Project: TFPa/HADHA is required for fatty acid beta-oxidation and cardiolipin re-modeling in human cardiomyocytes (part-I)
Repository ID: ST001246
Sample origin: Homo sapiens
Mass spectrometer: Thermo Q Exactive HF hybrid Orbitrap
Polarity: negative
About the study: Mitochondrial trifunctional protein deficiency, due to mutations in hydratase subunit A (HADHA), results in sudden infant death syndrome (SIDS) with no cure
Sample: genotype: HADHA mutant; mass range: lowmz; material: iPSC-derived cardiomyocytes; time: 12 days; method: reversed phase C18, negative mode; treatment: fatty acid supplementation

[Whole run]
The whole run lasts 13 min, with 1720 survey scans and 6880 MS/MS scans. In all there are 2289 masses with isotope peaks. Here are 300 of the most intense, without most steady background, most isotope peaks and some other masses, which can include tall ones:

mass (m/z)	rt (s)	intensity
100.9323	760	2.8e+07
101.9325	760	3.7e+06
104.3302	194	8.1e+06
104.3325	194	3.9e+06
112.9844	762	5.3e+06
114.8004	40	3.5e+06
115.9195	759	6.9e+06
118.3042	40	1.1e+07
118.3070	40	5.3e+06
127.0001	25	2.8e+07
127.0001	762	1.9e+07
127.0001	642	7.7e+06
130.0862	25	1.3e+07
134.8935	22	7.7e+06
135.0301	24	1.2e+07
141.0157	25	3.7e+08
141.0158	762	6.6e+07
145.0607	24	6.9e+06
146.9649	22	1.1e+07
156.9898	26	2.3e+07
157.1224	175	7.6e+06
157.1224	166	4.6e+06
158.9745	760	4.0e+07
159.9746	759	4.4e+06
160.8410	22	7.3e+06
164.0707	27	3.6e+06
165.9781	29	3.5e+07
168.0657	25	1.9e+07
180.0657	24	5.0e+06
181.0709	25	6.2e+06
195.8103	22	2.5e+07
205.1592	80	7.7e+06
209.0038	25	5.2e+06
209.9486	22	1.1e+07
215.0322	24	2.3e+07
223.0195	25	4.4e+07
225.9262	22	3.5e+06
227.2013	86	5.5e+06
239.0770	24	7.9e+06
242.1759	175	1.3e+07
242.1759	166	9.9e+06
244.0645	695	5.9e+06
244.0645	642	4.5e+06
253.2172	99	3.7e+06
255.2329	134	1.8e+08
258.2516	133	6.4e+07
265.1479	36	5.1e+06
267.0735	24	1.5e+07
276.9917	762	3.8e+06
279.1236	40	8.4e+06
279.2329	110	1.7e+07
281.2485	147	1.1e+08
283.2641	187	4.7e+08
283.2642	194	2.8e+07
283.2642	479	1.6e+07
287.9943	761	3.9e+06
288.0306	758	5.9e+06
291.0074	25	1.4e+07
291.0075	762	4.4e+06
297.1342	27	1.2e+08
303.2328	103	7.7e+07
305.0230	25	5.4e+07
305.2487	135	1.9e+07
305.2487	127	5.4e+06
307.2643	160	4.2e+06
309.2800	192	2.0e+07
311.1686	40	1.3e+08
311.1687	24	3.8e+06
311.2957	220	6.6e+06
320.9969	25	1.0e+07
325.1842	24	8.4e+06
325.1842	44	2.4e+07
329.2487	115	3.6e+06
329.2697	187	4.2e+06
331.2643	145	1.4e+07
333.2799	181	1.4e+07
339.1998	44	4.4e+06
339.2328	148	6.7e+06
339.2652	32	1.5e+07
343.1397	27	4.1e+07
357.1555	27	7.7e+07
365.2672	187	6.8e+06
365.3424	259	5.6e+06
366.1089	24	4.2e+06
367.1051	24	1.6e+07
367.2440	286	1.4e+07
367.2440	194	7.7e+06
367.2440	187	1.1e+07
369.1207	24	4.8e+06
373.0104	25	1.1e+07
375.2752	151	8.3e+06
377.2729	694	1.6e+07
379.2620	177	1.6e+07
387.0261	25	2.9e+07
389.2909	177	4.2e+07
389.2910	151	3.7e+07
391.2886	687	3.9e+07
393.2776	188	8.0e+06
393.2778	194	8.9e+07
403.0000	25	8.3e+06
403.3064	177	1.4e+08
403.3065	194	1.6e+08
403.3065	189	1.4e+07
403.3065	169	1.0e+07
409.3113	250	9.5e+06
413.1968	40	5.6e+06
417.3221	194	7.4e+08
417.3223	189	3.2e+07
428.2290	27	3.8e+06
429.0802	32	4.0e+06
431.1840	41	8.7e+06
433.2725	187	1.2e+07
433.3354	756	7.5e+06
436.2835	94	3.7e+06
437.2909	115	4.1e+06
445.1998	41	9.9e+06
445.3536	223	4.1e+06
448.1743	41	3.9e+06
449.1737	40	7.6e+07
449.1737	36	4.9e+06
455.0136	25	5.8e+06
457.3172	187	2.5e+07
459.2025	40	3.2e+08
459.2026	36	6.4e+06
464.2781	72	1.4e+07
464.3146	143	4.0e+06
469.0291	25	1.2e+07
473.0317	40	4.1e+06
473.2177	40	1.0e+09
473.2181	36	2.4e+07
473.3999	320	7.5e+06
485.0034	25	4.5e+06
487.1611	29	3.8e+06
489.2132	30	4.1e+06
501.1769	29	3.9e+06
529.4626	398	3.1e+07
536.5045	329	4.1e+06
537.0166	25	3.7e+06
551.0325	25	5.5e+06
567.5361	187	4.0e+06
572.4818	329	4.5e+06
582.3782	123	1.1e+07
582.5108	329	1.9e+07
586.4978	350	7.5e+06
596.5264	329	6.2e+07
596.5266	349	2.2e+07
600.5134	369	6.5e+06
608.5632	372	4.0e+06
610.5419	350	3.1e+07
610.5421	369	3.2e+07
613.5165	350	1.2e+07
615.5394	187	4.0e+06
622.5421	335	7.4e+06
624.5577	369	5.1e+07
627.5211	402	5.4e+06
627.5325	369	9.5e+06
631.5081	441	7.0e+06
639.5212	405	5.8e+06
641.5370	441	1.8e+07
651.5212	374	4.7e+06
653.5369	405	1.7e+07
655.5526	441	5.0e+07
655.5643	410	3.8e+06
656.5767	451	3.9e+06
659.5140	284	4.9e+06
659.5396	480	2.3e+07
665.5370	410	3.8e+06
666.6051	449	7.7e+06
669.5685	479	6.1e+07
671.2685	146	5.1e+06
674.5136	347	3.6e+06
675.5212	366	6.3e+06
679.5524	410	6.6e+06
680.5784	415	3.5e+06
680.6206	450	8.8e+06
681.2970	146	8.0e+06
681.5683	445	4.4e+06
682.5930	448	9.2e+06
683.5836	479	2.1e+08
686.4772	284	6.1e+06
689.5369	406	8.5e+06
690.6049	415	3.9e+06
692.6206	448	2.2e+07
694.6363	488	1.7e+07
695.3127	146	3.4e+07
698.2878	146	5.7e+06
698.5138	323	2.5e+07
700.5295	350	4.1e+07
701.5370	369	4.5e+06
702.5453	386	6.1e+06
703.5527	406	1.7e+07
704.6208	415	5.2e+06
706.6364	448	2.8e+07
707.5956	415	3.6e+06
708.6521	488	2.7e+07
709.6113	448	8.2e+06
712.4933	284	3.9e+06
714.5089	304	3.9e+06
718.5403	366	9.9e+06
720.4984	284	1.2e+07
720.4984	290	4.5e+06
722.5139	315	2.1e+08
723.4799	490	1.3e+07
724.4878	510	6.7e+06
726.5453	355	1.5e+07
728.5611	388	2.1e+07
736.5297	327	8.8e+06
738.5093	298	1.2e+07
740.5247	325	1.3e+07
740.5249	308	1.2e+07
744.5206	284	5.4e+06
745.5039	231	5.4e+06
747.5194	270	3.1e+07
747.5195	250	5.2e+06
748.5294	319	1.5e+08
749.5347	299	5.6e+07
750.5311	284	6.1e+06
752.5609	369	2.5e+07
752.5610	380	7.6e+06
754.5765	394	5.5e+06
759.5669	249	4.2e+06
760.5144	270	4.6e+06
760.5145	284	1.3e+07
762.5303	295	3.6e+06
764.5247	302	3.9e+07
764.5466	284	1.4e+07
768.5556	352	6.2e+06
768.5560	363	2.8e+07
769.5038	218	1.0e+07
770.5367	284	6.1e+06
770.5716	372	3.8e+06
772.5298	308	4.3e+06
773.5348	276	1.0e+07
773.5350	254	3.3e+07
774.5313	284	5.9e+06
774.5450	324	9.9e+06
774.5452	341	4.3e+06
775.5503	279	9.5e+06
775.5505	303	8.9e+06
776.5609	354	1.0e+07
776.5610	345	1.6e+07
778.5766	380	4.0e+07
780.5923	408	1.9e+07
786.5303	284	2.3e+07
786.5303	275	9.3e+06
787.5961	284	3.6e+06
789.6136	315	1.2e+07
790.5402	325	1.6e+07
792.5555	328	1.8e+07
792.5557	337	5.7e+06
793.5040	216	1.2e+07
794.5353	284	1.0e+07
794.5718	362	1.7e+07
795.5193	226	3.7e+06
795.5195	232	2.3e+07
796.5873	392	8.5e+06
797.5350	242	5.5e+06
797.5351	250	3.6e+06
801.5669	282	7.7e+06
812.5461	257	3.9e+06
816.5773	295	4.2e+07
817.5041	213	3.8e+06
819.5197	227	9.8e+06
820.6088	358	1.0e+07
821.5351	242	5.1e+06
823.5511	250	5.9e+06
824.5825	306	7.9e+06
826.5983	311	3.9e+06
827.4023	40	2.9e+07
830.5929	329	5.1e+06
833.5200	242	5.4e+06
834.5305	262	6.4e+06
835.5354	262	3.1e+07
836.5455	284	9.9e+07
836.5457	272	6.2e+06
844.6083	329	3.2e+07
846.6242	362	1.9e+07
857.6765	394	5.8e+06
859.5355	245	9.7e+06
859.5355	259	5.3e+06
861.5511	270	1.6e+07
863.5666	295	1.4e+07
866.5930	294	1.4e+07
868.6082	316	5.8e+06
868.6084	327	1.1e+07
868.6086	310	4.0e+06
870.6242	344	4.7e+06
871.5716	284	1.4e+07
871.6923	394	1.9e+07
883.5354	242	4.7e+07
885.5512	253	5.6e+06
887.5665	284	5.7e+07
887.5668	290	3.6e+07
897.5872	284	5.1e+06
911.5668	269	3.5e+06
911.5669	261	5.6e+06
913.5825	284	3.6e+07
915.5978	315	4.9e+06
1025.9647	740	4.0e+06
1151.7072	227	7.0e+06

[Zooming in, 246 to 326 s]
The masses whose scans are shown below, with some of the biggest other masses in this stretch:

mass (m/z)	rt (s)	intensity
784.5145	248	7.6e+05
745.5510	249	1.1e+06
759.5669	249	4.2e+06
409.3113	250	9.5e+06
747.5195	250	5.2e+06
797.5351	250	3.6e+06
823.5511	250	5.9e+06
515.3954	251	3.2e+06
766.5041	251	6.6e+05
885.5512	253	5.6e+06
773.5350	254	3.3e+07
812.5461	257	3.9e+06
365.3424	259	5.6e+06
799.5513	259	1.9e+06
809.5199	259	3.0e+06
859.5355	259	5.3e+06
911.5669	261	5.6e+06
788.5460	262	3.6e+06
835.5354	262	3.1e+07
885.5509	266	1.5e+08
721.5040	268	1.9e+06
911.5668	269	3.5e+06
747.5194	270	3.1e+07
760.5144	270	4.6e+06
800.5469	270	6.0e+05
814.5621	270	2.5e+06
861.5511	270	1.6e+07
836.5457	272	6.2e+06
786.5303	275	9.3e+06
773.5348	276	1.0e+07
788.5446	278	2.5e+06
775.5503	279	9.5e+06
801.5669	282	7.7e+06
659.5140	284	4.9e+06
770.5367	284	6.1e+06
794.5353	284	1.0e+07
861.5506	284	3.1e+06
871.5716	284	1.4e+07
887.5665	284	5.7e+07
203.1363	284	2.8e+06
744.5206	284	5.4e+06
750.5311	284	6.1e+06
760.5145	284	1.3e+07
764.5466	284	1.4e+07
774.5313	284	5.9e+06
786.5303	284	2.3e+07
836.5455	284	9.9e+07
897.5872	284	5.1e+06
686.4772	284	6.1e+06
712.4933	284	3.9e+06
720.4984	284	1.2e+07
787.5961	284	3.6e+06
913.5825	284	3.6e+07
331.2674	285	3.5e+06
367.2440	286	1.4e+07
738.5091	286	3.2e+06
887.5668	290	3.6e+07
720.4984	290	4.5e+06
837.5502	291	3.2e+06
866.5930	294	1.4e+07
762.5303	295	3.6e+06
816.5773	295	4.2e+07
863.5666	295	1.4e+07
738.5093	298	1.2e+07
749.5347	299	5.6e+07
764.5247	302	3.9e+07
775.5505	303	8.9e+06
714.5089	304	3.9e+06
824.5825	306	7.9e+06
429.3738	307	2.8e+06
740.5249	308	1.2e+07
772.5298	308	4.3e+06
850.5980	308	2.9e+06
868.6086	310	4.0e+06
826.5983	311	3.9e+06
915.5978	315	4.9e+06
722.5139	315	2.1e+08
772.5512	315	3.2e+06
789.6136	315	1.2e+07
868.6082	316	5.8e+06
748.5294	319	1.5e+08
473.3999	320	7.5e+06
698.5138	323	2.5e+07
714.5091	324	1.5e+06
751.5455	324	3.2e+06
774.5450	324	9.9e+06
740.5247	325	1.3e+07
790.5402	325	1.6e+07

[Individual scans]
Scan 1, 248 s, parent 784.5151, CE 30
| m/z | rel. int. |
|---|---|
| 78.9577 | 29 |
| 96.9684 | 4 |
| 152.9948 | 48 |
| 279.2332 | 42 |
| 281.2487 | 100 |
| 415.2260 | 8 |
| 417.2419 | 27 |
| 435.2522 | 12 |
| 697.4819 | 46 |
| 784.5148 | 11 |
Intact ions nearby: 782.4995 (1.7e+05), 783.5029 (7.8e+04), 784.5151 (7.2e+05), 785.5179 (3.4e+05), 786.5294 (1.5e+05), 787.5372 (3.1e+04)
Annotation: Lipid: PS 18:1_18:2 (C42H76NO10P, [M-H]-). Chain lengths come from the fragments; sn-positions and double-bond positions are open.
Peak assignments:
- 784.5148 precursor
- 697.4819 C39H70O8P-
- 435.2522 C21H40O7P-
- 417.2419 C21H38O6P-
- 415.2260 C21H36O6P-
- 281.2487 C18H33O2-
- 279.2332 C18H31O2-
- 152.9948 C3H6O5P-

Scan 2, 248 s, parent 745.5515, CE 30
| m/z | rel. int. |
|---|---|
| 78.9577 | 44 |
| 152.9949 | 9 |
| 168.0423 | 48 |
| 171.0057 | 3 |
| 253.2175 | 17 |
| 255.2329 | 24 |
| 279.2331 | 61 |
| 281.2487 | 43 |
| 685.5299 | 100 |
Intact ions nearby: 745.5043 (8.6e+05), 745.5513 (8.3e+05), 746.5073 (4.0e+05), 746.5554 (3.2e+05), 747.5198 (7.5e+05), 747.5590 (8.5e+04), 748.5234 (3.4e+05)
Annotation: Probably SM 34:2;O2, C39H77N2O6P, as [M+HCOO]-. Confidence 0.72. The spectrum may be mixed.
Peak assignments:
- 685.5299 C38H74N2O6P-
- 281.2487 C18H33O2-
- 279.2331 C18H31O2-
- 255.2329 C16H31O2-
- 253.2175 C16H29O2-
- 168.0423 C4H11NO4P-

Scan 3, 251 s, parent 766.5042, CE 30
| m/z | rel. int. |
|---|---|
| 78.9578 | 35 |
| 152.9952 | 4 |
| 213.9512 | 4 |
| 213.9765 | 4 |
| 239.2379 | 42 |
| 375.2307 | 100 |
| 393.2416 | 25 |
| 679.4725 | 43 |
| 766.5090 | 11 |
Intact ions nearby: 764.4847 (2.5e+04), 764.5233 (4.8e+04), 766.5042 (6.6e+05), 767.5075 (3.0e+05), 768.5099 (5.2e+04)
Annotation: A weak lead: PS O-36:5, C42H74NO9P, [M-H]-. Confidence 0.58.
Peak assignments:
- 766.5090 precursor
- 393.2416 C19H38O6P-
- 375.2307 C19H36O5P-
- 239.2379 C16H31O-

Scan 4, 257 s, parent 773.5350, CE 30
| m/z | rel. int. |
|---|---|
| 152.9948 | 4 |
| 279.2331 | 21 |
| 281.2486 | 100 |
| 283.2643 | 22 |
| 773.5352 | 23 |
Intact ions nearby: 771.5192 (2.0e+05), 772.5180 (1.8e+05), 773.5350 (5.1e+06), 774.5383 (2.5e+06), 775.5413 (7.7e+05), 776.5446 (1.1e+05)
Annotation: Level 3: PG 18:1_18:1 | C42H79O10P | [M-H]-. Chain lengths come from the fragments; sn-positions and double-bond positions are open.
Peak assignments:
- 773.5352 precursor
- 283.2643 C18H35O2-
- 281.2486 C18H33O2-
- 279.2331 C18H31O2-

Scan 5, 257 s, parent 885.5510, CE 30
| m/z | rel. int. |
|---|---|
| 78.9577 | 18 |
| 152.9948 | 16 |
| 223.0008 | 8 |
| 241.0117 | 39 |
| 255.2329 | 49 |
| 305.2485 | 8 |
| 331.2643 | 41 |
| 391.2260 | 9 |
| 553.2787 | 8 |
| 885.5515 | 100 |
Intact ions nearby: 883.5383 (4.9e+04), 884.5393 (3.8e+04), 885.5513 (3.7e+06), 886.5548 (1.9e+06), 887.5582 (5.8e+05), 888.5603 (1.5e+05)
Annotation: phosphatidylinositol; PI 16:0_22:4; C47H83O13P; [M-H]-.
Peak assignments:
- 885.5515 precursor
- 553.2787 C25H46O11P-
- 391.2260 C19H36O6P-
- 331.2643 C22H35O2-
- 305.2485 C20H33O2-
- 255.2329 C16H31O2-
- 241.0117 C6H10O8P-
- 223.0008 C6H8O7P-
- 152.9948 C3H6O5P-

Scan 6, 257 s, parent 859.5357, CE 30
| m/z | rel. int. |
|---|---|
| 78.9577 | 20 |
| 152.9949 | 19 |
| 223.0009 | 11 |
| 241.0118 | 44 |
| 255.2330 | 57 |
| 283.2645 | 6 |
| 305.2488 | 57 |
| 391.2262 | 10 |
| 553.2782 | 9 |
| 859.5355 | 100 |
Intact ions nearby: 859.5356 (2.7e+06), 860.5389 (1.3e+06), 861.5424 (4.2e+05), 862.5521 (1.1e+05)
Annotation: PI 16:0_20:3, C45H81O13P, [M-H]-; phosphatidylinositol by its class-specific fragments.
Peak assignments:
- 859.5355 precursor
- 553.2782 C25H46O11P-
- 391.2262 C19H36O6P-
- 305.2488 C20H33O2-
- 283.2645 C18H35O2-
- 255.2330 C16H31O2-
- 241.0118 C6H10O8P-
- 223.0009 C6H8O7P-
- 152.9949 C3H6O5P-

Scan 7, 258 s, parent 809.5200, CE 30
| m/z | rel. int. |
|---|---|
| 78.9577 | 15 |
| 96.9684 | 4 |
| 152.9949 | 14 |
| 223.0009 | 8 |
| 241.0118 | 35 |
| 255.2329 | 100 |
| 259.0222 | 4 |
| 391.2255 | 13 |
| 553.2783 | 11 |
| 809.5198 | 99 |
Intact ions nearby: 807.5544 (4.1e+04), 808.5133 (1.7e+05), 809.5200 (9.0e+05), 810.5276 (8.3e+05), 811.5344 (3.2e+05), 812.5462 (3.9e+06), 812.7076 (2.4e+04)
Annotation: PI 16:0_16:0, C41H79O13P, [M-H]-; phosphatidylinositol by its class-specific fragments. The spectrum gives chain length, not branching or attachment site.
Peak assignments:
- 809.5198 precursor
- 553.2783 C25H46O11P-
- 391.2255 C19H36O6P-
- 255.2329 C16H31O2-
- 241.0118 C6H10O8P-
- 223.0009 C6H8O7P-
- 152.9949 C3H6O5P-

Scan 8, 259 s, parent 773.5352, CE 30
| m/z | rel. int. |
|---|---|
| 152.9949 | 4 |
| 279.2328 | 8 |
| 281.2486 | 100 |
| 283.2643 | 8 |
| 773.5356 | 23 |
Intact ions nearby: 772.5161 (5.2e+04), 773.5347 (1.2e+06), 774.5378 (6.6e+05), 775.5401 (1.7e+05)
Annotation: Lipid: PG 18:1_18:1 (C42H79O10P, [M-H]-). Chain lengths come from the fragments; sn-positions and double-bond positions are open.
Peak assignments:
- 773.5356 precursor
- 283.2643 C18H35O2-
- 281.2486 C18H33O2-
- 279.2328 C18H31O2-

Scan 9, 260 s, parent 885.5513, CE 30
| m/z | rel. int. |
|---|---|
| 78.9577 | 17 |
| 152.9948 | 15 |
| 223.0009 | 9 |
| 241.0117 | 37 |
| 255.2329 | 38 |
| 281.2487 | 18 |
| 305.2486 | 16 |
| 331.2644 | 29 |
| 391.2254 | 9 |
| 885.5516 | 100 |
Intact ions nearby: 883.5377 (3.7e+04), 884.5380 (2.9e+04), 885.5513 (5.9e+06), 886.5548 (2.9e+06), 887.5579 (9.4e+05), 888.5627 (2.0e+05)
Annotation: Fragments are those of a phosphatidylinositol. Mass fits PI 38:4, C47H83O13P, as [M-H]-. Only the total of carbons and double bonds is known.
Peak assignments:
- 885.5516 precursor
- 391.2254 C19H36O6P-
- 331.2644 C22H35O2-
- 305.2486 C20H33O2-
- 281.2487 C18H33O2-
- 255.2329 C16H31O2-
- 241.0117 C6H10O8P-
- 223.0009 C6H8O7P-
- 152.9948 C3H6O5P-

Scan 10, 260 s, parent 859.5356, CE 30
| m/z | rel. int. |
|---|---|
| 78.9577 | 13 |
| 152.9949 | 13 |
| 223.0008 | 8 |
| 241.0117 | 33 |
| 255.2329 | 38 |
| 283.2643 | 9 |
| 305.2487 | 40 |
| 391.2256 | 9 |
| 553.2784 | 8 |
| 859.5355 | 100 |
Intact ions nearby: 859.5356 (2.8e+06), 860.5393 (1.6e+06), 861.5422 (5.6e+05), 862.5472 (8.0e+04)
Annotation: Fragments are those of a phosphatidylinositol. Mass fits PI 16:0_20:3, C45H81O13P, as [M-H]-.
Peak assignments:
- 859.5355 precursor
- 553.2784 C25H46O11P-
- 391.2256 C19H36O6P-
- 305.2487 C20H33O2-
- 283.2643 C18H35O2-
- 255.2329 C16H31O2-
- 241.0117 C6H10O8P-
- 223.0008 C6H8O7P-
- 152.9949 C3H6O5P-

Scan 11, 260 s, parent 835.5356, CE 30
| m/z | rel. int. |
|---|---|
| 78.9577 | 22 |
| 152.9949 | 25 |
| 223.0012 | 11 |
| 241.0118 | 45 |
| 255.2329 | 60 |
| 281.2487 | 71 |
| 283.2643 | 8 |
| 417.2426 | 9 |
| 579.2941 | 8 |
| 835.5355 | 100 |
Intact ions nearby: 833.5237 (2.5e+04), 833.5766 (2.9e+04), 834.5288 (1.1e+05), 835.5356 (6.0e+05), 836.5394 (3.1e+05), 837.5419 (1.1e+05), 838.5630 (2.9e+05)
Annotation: Lipid: PI 16:0_18:1 (C43H81O13P, [M-H]-).
Peak assignments:
- 835.5355 precursor
- 579.2941 C27H48O11P-
- 417.2426 C28H33O3-
- 283.2643 C18H35O2-
- 281.2487 C18H33O2-
- 255.2329 C16H31O2-
- 241.0118 C6H10O8P-
- 223.0012 C6H8O7P-
- 152.9949 C3H6O5P-

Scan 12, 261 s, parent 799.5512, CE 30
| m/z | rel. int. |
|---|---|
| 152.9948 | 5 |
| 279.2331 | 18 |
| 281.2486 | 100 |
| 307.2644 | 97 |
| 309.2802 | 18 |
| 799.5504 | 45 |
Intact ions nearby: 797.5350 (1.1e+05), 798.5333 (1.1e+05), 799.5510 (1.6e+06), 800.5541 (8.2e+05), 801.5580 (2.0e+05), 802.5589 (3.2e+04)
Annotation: Level 3: PG 18:1_20:2 | C44H81O10P | [M-H]-. Double-bond positions are not determined.
Peak assignments:
- 799.5504 precursor
- 309.2802 C20H37O2-
- 307.2644 C20H35O2-
- 281.2486 C18H33O2-
- 279.2331 C18H31O2-
- 152.9948 C3H6O5P-

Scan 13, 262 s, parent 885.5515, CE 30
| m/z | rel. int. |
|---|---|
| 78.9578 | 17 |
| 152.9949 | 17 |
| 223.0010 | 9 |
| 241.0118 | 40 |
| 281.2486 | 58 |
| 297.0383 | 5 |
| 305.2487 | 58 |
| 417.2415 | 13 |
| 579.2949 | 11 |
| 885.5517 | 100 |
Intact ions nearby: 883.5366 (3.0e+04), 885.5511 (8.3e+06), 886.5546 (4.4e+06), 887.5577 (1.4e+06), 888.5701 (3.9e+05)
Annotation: The fragments point to phosphatidylinositol: PI 18:1_20:3, C47H83O13P, [M-H]-. Double-bond positions are not determined.
Peak assignments:
- 885.5517 precursor
- 579.2949 C27H48O11P-
- 417.2415 C21H38O6P-
- 305.2487 C20H33O2-
- 297.0383 C9H14O9P-
- 281.2486 C18H33O2-
- 241.0118 C6H10O8P-
- 223.0010 C6H8O7P-
- 152.9949 C3H6O5P-

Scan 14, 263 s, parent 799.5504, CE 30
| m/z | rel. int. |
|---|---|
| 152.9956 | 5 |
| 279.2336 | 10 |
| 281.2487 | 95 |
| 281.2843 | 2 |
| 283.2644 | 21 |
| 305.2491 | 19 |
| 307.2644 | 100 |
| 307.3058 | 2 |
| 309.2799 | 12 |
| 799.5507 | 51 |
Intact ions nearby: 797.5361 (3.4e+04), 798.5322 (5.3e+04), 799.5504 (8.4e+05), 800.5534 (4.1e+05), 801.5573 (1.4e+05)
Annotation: Fragments are those of a phosphatidylglycerol (or its isomer BMP). Mass fits PG 18:1_20:2, C44H81O10P, as [M-H]-. Chain lengths come from the fragments; sn-positions and double-bond positions are open.
Peak assignments:
- 799.5507 precursor
- 309.2799 C20H37O2-
- 307.2644 C20H35O2-
- 305.2491 C20H33O2-
- 283.2644 C18H35O2-
- 281.2487 C18H33O2-
- 279.2336 C18H31O2-
- 152.9956 C3H6O5P-

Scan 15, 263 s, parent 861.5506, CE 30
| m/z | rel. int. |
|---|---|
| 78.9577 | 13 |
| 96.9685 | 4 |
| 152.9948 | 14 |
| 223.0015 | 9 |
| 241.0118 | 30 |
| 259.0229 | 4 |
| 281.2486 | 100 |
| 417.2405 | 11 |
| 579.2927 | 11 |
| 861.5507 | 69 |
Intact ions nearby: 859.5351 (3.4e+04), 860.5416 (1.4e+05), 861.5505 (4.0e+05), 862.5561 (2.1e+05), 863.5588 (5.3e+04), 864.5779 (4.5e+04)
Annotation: [M-H]- of PI 18:1_18:1, C45H83O13P (rule-based lipid annotation). Chain lengths come from the fragments; sn-positions and double-bond positions are open.
Peak assignments:
- 861.5507 precursor
- 579.2927 C27H48O11P-
- 417.2405 C21H38O6P-
- 281.2486 C18H33O2-
- 241.0118 C6H10O8P-
- 223.0015 C6H8O7P-
- 152.9948 C3H6O5P-

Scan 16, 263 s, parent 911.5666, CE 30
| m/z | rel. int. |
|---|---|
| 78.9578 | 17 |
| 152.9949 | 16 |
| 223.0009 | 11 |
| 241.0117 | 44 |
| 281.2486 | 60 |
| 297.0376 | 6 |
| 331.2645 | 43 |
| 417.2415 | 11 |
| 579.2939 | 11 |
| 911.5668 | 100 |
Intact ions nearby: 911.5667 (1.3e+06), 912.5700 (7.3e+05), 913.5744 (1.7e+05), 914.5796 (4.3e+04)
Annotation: The fragments point to phosphatidylinositol: PI 18:1_22:4, C49H85O13P, [M-H]-. Chain lengths come from the fragments; sn-positions and double-bond positions are open.
Peak assignments:
- 911.5668 precursor
- 579.2939 C27H48O11P-
- 417.2415 C21H38O6P-
- 331.2645 C22H35O2-
- 297.0376 C9H14O9P-
- 281.2486 C18H33O2-
- 241.0117 C6H10O8P-
- 223.0009 C6H8O7P-
- 152.9949 C3H6O5P-

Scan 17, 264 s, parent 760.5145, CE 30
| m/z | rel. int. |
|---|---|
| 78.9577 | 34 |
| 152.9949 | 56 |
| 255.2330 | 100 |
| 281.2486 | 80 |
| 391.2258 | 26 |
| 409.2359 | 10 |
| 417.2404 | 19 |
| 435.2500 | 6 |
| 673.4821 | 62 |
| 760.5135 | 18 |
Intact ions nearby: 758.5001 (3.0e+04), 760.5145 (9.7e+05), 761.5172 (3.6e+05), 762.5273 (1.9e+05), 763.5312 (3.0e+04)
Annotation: [M-H]- of PS 16:0_18:1, C40H76NO10P (rule-based lipid annotation).
Peak assignments:
- 760.5135 precursor
- 673.4821 C37H70O8P-
- 417.2404 C21H38O6P-
- 409.2359 C19H38O7P-
- 391.2258 C19H36O6P-
- 281.2486 C18H33O2-
- 255.2330 C16H31O2-
- 152.9949 C3H6O5P-

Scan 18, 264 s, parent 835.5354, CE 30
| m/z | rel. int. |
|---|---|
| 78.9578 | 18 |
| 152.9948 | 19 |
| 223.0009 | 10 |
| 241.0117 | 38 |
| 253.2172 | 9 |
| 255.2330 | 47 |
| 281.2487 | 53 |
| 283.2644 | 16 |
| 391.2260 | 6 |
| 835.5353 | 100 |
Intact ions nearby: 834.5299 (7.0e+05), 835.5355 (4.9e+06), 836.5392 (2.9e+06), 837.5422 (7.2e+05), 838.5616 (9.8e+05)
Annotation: The fragments point to phosphatidylinositol: PI 16:0_18:1, C43H81O13P, [M-H]-. Double-bond positions are not determined.
Peak assignments:
- 835.5353 precursor
- 391.2260 C19H36O6P-
- 283.2644 C18H35O2-
- 281.2487 C18H33O2-
- 255.2330 C16H31O2-
- 253.2172 C16H29O2-
- 241.0117 C6H10O8P-
- 223.0009 C6H8O7P-
- 152.9948 C3H6O5P-

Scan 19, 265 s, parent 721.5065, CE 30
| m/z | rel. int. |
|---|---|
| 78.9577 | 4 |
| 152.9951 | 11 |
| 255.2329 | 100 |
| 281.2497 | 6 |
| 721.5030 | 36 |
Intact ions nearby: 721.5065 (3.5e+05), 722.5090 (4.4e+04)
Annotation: Ion C38H74O10P-, likely [M-H]- of C38H75O10P; structure open. Confidence 0.94. Likely class: Glycerophospholipids.
Peak assignments:
- 721.5030 precursor
- 255.2329 C16H31O2-
- 152.9951 C3H6O5P-

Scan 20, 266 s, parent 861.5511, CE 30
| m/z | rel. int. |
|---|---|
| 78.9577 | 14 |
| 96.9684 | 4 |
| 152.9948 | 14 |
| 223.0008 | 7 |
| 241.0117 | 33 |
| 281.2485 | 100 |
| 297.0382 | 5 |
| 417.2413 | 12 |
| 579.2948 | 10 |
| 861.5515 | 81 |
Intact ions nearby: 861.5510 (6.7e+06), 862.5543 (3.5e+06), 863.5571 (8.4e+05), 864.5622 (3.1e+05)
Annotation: Level 3: PI 18:1_18:1 | C45H83O13P | [M-H]-.
Peak assignments:
- 861.5515 precursor
- 579.2948 C27H48O11P-
- 417.2413 C21H38O6P-
- 297.0382 C9H14O9P-
- 281.2485 C18H33O2-
- 241.0117 C6H10O8P-
- 223.0008 C6H8O7P-
- 152.9948 C3H6O5P-

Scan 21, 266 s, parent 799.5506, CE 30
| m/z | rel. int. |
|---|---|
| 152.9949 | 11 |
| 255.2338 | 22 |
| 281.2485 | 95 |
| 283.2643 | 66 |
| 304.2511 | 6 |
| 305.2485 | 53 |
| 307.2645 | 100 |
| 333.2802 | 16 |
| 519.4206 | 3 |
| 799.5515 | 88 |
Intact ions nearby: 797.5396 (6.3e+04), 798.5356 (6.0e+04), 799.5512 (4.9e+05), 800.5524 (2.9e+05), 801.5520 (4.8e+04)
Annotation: phosphatidylglycerol (or its isomer BMP); PG 38:3; C44H81O10P; [M-H]-. Sum composition; the individual chains are not resolved.
Peak assignments:
- 799.5515 precursor
- 333.2802 C22H37O2-
- 307.2645 C20H35O2-
- 305.2485 C20H33O2-
- 283.2643 C18H35O2-
- 281.2485 C18H33O2-
- 255.2338 C16H31O2-
- 152.9949 C3H6O5P-

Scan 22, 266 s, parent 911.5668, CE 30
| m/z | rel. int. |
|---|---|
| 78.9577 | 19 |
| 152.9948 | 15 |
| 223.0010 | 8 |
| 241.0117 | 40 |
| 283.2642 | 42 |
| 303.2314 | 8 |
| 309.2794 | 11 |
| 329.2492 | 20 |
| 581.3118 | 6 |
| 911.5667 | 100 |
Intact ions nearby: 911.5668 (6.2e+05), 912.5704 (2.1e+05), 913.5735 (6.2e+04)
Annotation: PI 40:5, C49H85O13P, [M-H]-; phosphatidylinositol by its class-specific fragments.
Peak assignments:
- 911.5667 precursor
- 329.2492 C22H33O2-
- 309.2794 C20H37O2-
- 283.2642 C18H35O2-
- 241.0117 C6H10O8P-
- 223.0010 C6H8O7P-

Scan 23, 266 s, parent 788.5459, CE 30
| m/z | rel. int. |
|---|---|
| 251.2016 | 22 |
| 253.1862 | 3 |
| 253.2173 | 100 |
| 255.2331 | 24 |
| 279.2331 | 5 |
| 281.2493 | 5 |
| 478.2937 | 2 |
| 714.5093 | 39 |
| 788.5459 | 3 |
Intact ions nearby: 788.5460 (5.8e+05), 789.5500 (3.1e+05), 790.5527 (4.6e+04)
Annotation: The fragments point to phosphatidylcholine: PC 16:1_16:1, C40H76NO8P, [M+CH3COO]-. Chain lengths come from the fragments; sn-positions and double-bond positions are open.
Peak assignments:
- 788.5459 precursor
- 714.5093 C39H73NO8P-
- 281.2493 C18H33O2-
- 279.2331 C18H31O2-
- 255.2331 C16H31O2-
- 253.2173 C16H29O2-
- 251.2016 C16H27O2-

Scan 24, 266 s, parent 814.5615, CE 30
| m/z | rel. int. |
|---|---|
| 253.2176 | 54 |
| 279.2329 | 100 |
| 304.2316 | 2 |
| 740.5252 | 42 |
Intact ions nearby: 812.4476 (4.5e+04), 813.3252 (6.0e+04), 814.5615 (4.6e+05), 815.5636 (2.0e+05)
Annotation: The fragments point to phosphatidylcholine: PC 16:1_18:2, C42H78NO8P, [M+CH3COO]-.
Peak assignments:
- 740.5252 C41H75NO8P-
- 279.2329 C18H31O2-
- 253.2176 C16H29O2-

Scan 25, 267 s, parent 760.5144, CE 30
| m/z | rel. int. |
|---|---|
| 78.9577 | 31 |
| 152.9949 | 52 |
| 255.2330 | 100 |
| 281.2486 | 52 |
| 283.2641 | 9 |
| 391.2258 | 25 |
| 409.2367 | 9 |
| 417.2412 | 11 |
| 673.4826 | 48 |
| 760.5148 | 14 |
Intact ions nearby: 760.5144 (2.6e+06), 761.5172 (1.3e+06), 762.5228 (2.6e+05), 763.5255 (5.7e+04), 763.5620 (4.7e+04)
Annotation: phosphatidylserine; PS 16:0_18:1; C40H76NO10P; [M-H]-.
Peak assignments:
- 760.5148 precursor
- 673.4826 C37H70O8P-
- 417.2412 C21H38O6P-
- 409.2367 C19H38O7P-
- 391.2258 C19H36O6P-
- 283.2641 C18H35O2-
- 281.2486 C18H33O2-
- 255.2330 C16H31O2-
- 152.9949 C3H6O5P-

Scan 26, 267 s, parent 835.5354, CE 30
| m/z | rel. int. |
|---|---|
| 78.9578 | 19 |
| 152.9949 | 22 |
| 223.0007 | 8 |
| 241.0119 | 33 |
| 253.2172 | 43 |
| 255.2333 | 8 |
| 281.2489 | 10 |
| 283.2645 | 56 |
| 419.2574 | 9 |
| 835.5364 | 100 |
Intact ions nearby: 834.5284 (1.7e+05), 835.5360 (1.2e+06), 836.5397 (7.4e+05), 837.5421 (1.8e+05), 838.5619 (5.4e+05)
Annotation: Lipid: PI 16:1_18:0 (C43H81O13P, [M-H]-).
Peak assignments:
- 835.5364 precursor
- 419.2574 C21H40O6P-
- 283.2645 C18H35O2-
- 281.2489 C18H33O2-
- 255.2333 C16H31O2-
- 253.2172 C16H29O2-
- 241.0119 C6H10O8P-
- 223.0007 C6H8O7P-
- 152.9949 C3H6O5P-

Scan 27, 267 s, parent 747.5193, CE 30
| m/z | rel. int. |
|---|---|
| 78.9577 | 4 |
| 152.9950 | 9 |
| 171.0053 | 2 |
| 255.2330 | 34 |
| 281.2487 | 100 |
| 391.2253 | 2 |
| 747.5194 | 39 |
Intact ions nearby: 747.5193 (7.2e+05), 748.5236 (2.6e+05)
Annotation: phosphatidylglycerol (or its isomer BMP); PG 16:0_18:1; C40H77O10P; [M-H]-.
Peak assignments:
- 747.5194 precursor
- 281.2487 C18H33O2-
- 255.2330 C16H31O2-
- 152.9950 C3H6O5P-

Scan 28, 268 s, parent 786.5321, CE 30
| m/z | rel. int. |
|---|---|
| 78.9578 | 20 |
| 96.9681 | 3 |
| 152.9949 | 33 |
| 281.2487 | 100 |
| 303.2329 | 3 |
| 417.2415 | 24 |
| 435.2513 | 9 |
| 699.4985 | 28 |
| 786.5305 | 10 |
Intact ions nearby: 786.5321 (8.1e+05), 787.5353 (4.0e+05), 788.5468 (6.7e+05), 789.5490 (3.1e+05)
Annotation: PS 18:1_18:1, C42H78NO10P, [M-H]-; phosphatidylserine by its class-specific fragments.
Peak assignments:
- 786.5305 precursor
- 699.4985 C39H72O8P-
- 435.2513 C21H40O7P-
- 417.2415 C21H38O6P-
- 281.2487 C18H33O2-
- 152.9949 C3H6O5P-

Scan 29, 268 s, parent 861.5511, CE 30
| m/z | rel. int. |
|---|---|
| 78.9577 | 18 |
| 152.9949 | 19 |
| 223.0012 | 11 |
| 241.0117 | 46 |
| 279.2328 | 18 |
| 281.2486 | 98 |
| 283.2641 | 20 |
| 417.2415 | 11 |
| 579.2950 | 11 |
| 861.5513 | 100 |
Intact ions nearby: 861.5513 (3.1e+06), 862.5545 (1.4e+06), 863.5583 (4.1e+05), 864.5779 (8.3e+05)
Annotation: Fragments are those of a phosphatidylinositol. Mass fits PI 18:1_18:1, C45H83O13P, as [M-H]-. Chain lengths come from the fragments; sn-positions and double-bond positions are open.
Peak assignments:
- 861.5513 precursor
- 579.2950 C27H48O11P-
- 417.2415 C21H38O6P-
- 283.2641 C18H35O2-
- 281.2486 C18H33O2-
- 279.2328 C18H31O2-
- 241.0117 C6H10O8P-
- 223.0012 C6H8O7P-
- 152.9949 C3H6O5P-

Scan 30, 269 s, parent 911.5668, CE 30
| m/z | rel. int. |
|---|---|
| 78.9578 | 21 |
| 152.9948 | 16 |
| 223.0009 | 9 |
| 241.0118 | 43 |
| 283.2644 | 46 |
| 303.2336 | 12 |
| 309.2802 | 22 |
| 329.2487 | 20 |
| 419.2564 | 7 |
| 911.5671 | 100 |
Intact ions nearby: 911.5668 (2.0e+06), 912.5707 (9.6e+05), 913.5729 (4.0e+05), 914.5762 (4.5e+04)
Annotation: Level 3: PI 40:5 | C49H85O13P | [M-H]-. Sum composition; the individual chains are not resolved.
Peak assignments:
- 911.5671 precursor
- 419.2564 C21H40O6P-
- 329.2487 C22H33O2-
- 309.2802 C20H37O2-
- 303.2336 C20H31O2-
- 283.2644 C18H35O2-
- 241.0118 C6H10O8P-
- 223.0009 C6H8O7P-
- 152.9948 C3H6O5P-

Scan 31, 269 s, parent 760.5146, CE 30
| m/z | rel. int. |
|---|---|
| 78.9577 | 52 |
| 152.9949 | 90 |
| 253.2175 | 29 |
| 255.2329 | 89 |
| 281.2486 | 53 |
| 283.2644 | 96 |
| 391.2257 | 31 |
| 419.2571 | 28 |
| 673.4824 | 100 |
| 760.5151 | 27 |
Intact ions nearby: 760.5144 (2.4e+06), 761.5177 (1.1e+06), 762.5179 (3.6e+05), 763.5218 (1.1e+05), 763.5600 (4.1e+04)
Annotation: PS 34:1, C40H76NO10P, [M-H]-; phosphatidylserine by its class-specific fragments.
Peak assignments:
- 760.5151 precursor
- 673.4824 C37H70O8P-
- 419.2571 C21H40O6P-
- 391.2257 C19H36O6P-
- 283.2644 C18H35O2-
- 281.2486 C18H33O2-
- 255.2329 C16H31O2-
- 253.2175 C16H29O2-
- 152.9949 C3H6O5P-

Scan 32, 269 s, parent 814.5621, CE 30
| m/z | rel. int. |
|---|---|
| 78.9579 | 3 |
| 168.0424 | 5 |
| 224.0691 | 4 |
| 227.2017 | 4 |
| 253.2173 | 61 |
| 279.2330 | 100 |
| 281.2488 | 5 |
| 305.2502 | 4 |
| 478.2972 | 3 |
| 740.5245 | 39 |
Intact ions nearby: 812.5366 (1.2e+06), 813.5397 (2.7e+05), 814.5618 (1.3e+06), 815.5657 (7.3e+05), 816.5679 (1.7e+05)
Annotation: [M+CH3COO]- of PC 16:1_18:2, C42H78NO8P (rule-based lipid annotation). Double-bond positions are not determined.
Peak assignments:
- 740.5245 C41H75NO8P-
- 281.2488 C18H33O2-
- 279.2330 C18H31O2-
- 253.2173 C16H29O2-
- 227.2017 C14H27O2-
- 168.0424 C4H11NO4P-

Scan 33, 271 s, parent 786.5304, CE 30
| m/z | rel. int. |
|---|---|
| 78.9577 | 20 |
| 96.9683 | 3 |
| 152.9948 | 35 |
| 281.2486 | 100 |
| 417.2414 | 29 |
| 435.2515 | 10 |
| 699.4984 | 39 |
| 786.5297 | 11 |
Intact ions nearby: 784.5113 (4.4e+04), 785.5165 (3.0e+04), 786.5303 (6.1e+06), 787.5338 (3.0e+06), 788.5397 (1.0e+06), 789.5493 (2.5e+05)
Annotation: Level 3: PS 18:1_18:1 | C42H78NO10P | [M-H]-.
Peak assignments:
- 786.5297 precursor
- 699.4984 C39H72O8P-
- 435.2515 C21H40O7P-
- 417.2414 C21H38O6P-
- 281.2486 C18H33O2-
- 152.9948 C3H6O5P-

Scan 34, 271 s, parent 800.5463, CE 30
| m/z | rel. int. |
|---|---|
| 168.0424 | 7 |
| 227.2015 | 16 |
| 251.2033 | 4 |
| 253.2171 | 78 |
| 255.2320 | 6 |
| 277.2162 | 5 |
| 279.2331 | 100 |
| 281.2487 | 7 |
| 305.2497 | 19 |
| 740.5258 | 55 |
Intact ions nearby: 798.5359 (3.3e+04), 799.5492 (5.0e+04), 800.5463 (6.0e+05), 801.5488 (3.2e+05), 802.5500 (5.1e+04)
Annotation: Appears at about the same time as scan 24, and together they fit one molecule, C42H78NO8P, as [M+CH3COO]- there and [M+HCOO]- here. phosphatidylcholine; PC 16:1_18:2; C42H78NO8P; [M+HCOO]-.
Peak assignments:
- 281.2487 C18H33O2-
- 279.2331 C18H31O2-
- 255.2320 C16H31O2-
- 253.2171 C16H29O2-
- 227.2015 C14H27O2-
- 168.0424 C4H11NO4P-

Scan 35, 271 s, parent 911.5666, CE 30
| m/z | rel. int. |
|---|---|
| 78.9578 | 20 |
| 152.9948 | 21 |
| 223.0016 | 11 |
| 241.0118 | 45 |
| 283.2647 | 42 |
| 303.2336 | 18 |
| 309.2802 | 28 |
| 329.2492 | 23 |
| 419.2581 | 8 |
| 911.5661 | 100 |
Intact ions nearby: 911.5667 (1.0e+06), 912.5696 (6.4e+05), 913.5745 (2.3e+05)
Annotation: Fragments are those of a phosphatidylinositol. Mass fits PI 40:5, C49H85O13P, as [M-H]-. Sum composition; the individual chains are not resolved.
Peak assignments:
- 911.5661 precursor
- 419.2581 C28H35O3-
- 329.2492 C22H33O2-
- 309.2802 C20H37O2-
- 303.2336 C20H31O2-
- 283.2647 C18H35O2-
- 241.0118 C6H10O8P-
- 223.0016 C6H8O7P-
- 152.9948 C3H6O5P-

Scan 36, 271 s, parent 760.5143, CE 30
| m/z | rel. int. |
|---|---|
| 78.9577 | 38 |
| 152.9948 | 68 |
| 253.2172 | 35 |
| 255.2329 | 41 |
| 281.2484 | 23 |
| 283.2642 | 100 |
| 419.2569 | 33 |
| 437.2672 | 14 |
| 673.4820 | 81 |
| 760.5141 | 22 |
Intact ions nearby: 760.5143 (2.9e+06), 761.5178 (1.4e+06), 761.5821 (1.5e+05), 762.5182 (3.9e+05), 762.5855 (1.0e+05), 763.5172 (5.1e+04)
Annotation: [M-H]- of PS 34:1, C40H76NO10P (rule-based lipid annotation). Only the total of carbons and double bonds is known.
Peak assignments:
- 760.5141 precursor
- 673.4820 C37H70O8P-
- 437.2672 C21H42O7P-
- 419.2569 C21H40O6P-
- 283.2642 C18H35O2-
- 281.2484 C18H33O2-
- 255.2329 C16H31O2-
- 253.2172 C16H29O2-
- 152.9948 C3H6O5P-

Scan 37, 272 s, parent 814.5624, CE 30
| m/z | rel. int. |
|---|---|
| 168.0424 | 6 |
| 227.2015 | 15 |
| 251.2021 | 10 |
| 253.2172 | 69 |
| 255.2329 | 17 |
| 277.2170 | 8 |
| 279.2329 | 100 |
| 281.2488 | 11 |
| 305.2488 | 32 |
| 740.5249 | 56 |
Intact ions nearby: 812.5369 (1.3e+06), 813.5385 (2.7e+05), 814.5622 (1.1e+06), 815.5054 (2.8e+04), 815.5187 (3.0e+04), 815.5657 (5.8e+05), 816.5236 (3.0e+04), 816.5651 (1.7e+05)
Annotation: PC 16:1_18:2, C42H78NO8P, [M+CH3COO]-; phosphatidylcholine by its class-specific fragments.
Peak assignments:
- 740.5249 C41H75NO8P-
- 305.2488 C20H33O2-
- 281.2488 C18H33O2-
- 279.2329 C18H31O2-
- 277.2170 C18H29O2-
- 255.2329 C16H31O2-
- 253.2172 C16H29O2-
- 251.2021 C16H27O2-
- 227.2015 C14H27O2-
- 168.0424 C4H11NO4P-

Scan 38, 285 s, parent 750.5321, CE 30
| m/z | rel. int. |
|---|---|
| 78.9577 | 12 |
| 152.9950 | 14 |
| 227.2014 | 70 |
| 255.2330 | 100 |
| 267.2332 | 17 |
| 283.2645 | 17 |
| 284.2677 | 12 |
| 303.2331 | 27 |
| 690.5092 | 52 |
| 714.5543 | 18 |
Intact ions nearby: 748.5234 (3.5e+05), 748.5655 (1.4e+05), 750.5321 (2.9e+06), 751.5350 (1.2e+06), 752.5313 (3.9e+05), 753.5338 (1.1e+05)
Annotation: Lipid: PC 14:0_16:0 (C38H76NO8P, [M+HCOO]-).
Peak assignments:
- 690.5092 C37H73NO8P-
- 303.2331 C20H31O2-
- 283.2645 C18H35O2-
- 267.2332 C17H31O2-
- 255.2330 C16H31O2-
- 227.2014 C14H27O2-
- 152.9950 C3H6O5P-

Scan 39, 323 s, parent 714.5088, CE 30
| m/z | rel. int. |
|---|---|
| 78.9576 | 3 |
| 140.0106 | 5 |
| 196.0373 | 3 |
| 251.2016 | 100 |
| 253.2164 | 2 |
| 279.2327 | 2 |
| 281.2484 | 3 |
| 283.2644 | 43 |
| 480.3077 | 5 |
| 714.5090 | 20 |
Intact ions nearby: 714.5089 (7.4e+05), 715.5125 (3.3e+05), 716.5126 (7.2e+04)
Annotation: PE 16:2_18:0, C39H74NO8P, [M-H]-; phosphatidylethanolamine by its class-specific fragments.
Peak assignments:
- 714.5090 precursor
- 283.2644 C18H35O2-
- 251.2016 C16H27O2-

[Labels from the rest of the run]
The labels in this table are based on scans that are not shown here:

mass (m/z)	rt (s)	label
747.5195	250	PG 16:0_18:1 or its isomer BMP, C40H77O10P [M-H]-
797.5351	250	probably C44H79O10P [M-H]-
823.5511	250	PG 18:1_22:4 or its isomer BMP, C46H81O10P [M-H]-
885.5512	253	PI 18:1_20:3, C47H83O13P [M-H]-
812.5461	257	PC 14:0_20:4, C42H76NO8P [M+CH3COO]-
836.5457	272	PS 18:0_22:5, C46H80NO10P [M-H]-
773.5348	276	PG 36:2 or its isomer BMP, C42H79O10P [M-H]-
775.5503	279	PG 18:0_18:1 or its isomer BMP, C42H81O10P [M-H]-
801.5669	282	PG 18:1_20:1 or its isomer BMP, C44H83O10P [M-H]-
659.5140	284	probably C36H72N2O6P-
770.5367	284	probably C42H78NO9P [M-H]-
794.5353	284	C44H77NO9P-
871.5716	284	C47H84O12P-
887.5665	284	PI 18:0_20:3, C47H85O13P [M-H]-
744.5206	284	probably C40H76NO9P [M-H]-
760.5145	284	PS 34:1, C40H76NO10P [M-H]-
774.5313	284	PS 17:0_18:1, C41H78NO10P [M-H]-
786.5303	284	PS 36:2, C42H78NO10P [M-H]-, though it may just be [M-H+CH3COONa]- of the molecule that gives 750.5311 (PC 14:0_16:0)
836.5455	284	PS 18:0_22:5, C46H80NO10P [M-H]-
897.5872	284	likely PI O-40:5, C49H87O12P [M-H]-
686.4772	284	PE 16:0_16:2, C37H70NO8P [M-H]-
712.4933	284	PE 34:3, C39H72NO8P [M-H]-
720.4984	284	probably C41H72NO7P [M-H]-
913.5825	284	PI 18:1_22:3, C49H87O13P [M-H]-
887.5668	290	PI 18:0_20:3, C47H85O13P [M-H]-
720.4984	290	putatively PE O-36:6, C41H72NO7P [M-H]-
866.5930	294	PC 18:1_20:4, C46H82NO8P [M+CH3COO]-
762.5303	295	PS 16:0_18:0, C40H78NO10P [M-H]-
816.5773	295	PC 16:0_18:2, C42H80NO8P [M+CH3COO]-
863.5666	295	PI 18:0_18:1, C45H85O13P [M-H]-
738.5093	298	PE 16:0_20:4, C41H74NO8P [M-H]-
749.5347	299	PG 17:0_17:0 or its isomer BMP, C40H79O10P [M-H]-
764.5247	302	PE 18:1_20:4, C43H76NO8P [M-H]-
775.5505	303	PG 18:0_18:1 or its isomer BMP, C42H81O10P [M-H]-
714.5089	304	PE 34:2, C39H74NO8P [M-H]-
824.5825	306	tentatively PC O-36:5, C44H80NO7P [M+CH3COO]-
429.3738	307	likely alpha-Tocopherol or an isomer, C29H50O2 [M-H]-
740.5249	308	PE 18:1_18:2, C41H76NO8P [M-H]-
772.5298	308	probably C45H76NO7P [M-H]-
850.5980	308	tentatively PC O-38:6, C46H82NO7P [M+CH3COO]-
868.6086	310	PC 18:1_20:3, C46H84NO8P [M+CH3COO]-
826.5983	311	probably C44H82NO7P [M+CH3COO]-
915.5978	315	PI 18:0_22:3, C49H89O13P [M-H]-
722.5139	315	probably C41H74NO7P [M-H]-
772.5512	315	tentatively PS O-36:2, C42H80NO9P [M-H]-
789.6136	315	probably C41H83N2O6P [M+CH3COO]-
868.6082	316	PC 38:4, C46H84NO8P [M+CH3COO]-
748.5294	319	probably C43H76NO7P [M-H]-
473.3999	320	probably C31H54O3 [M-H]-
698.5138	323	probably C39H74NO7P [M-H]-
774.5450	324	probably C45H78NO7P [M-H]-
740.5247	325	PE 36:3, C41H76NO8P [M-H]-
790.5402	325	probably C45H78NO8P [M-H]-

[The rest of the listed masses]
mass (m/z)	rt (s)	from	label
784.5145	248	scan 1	PS 18:1_18:2, C42H76NO10P [M-H]-
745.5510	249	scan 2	likely SM 34:2;O2, C39H77N2O6P [M+HCOO]- (the spectrum may be mixed)
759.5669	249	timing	probably [M+CH3COO]- of the molecule that gives 745.5510 (likely SM 34:2;O2)
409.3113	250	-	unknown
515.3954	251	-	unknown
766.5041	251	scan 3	tentatively PS O-36:5, C42H74NO9P [M-H]-
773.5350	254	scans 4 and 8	PG 18:1_18:1 or its isomer BMP, C42H79O10P [M-H]-
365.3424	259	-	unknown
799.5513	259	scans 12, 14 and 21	PG 18:1_20:2 or its isomer BMP, C44H81O10P [M-H]-
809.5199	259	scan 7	PI 16:0_16:0, C41H79O13P [M-H]-
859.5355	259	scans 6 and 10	PI 16:0_20:3, C45H81O13P [M-H]-
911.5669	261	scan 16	PI 18:1_22:4, C49H85O13P [M-H]-
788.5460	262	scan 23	PC 16:1_16:1, C40H76NO8P [M+CH3COO]-
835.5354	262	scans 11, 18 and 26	PI 16:0_18:1, C43H81O13P [M-H]-
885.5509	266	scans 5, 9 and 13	PI 16:0_22:4, C47H83O13P [M-H]-
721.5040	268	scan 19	probably C38H75O10P [M-H]-
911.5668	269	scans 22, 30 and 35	PI 40:5, C49H85O13P [M-H]-
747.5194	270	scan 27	PG 16:0_18:1 or its isomer BMP, C40H77O10P [M-H]-
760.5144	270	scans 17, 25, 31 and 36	PS 16:0_18:1, C40H76NO10P [M-H]-
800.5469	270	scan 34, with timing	probably [M+HCOO]- of the molecule that gives 814.5621 (PC 16:1_18:2)
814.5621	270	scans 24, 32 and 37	PC 16:1_18:2, C42H78NO8P [M+CH3COO]-
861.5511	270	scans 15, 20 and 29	PI 18:1_18:1, C45H83O13P [M-H]-
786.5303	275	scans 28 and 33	PS 18:1_18:1, C42H78NO10P [M-H]-
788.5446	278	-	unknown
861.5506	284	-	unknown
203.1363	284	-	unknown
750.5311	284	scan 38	PC 14:0_16:0, C38H76NO8P [M+HCOO]-
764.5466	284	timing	probably [M+CH3COO]- of the molecule that gives 750.5311 (PC 14:0_16:0)
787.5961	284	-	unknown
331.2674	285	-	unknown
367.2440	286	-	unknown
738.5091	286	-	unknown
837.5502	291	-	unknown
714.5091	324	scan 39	PE 16:2_18:0, C39H74NO8P [M-H]-
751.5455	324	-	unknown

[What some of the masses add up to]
- At 249 s, 2 masses probably come from one molecule, likely SM 34:2;O2 (C39H77N2O6P): 745.5510 [M+HCOO]- and 759.5669 [M+CH3COO]-.
- At 270 s, 2 masses probably come from one molecule, PC 16:1_18:2 (C42H78NO8P): 814.5621 [M+CH3COO]- and 800.5469 [M+HCOO]-.
- At 284 s, 2 masses probably come from one molecule, PC 14:0_16:0 (C38H76NO8P): 750.5311 [M+HCOO]- and 764.5466 [M+CH3COO]-.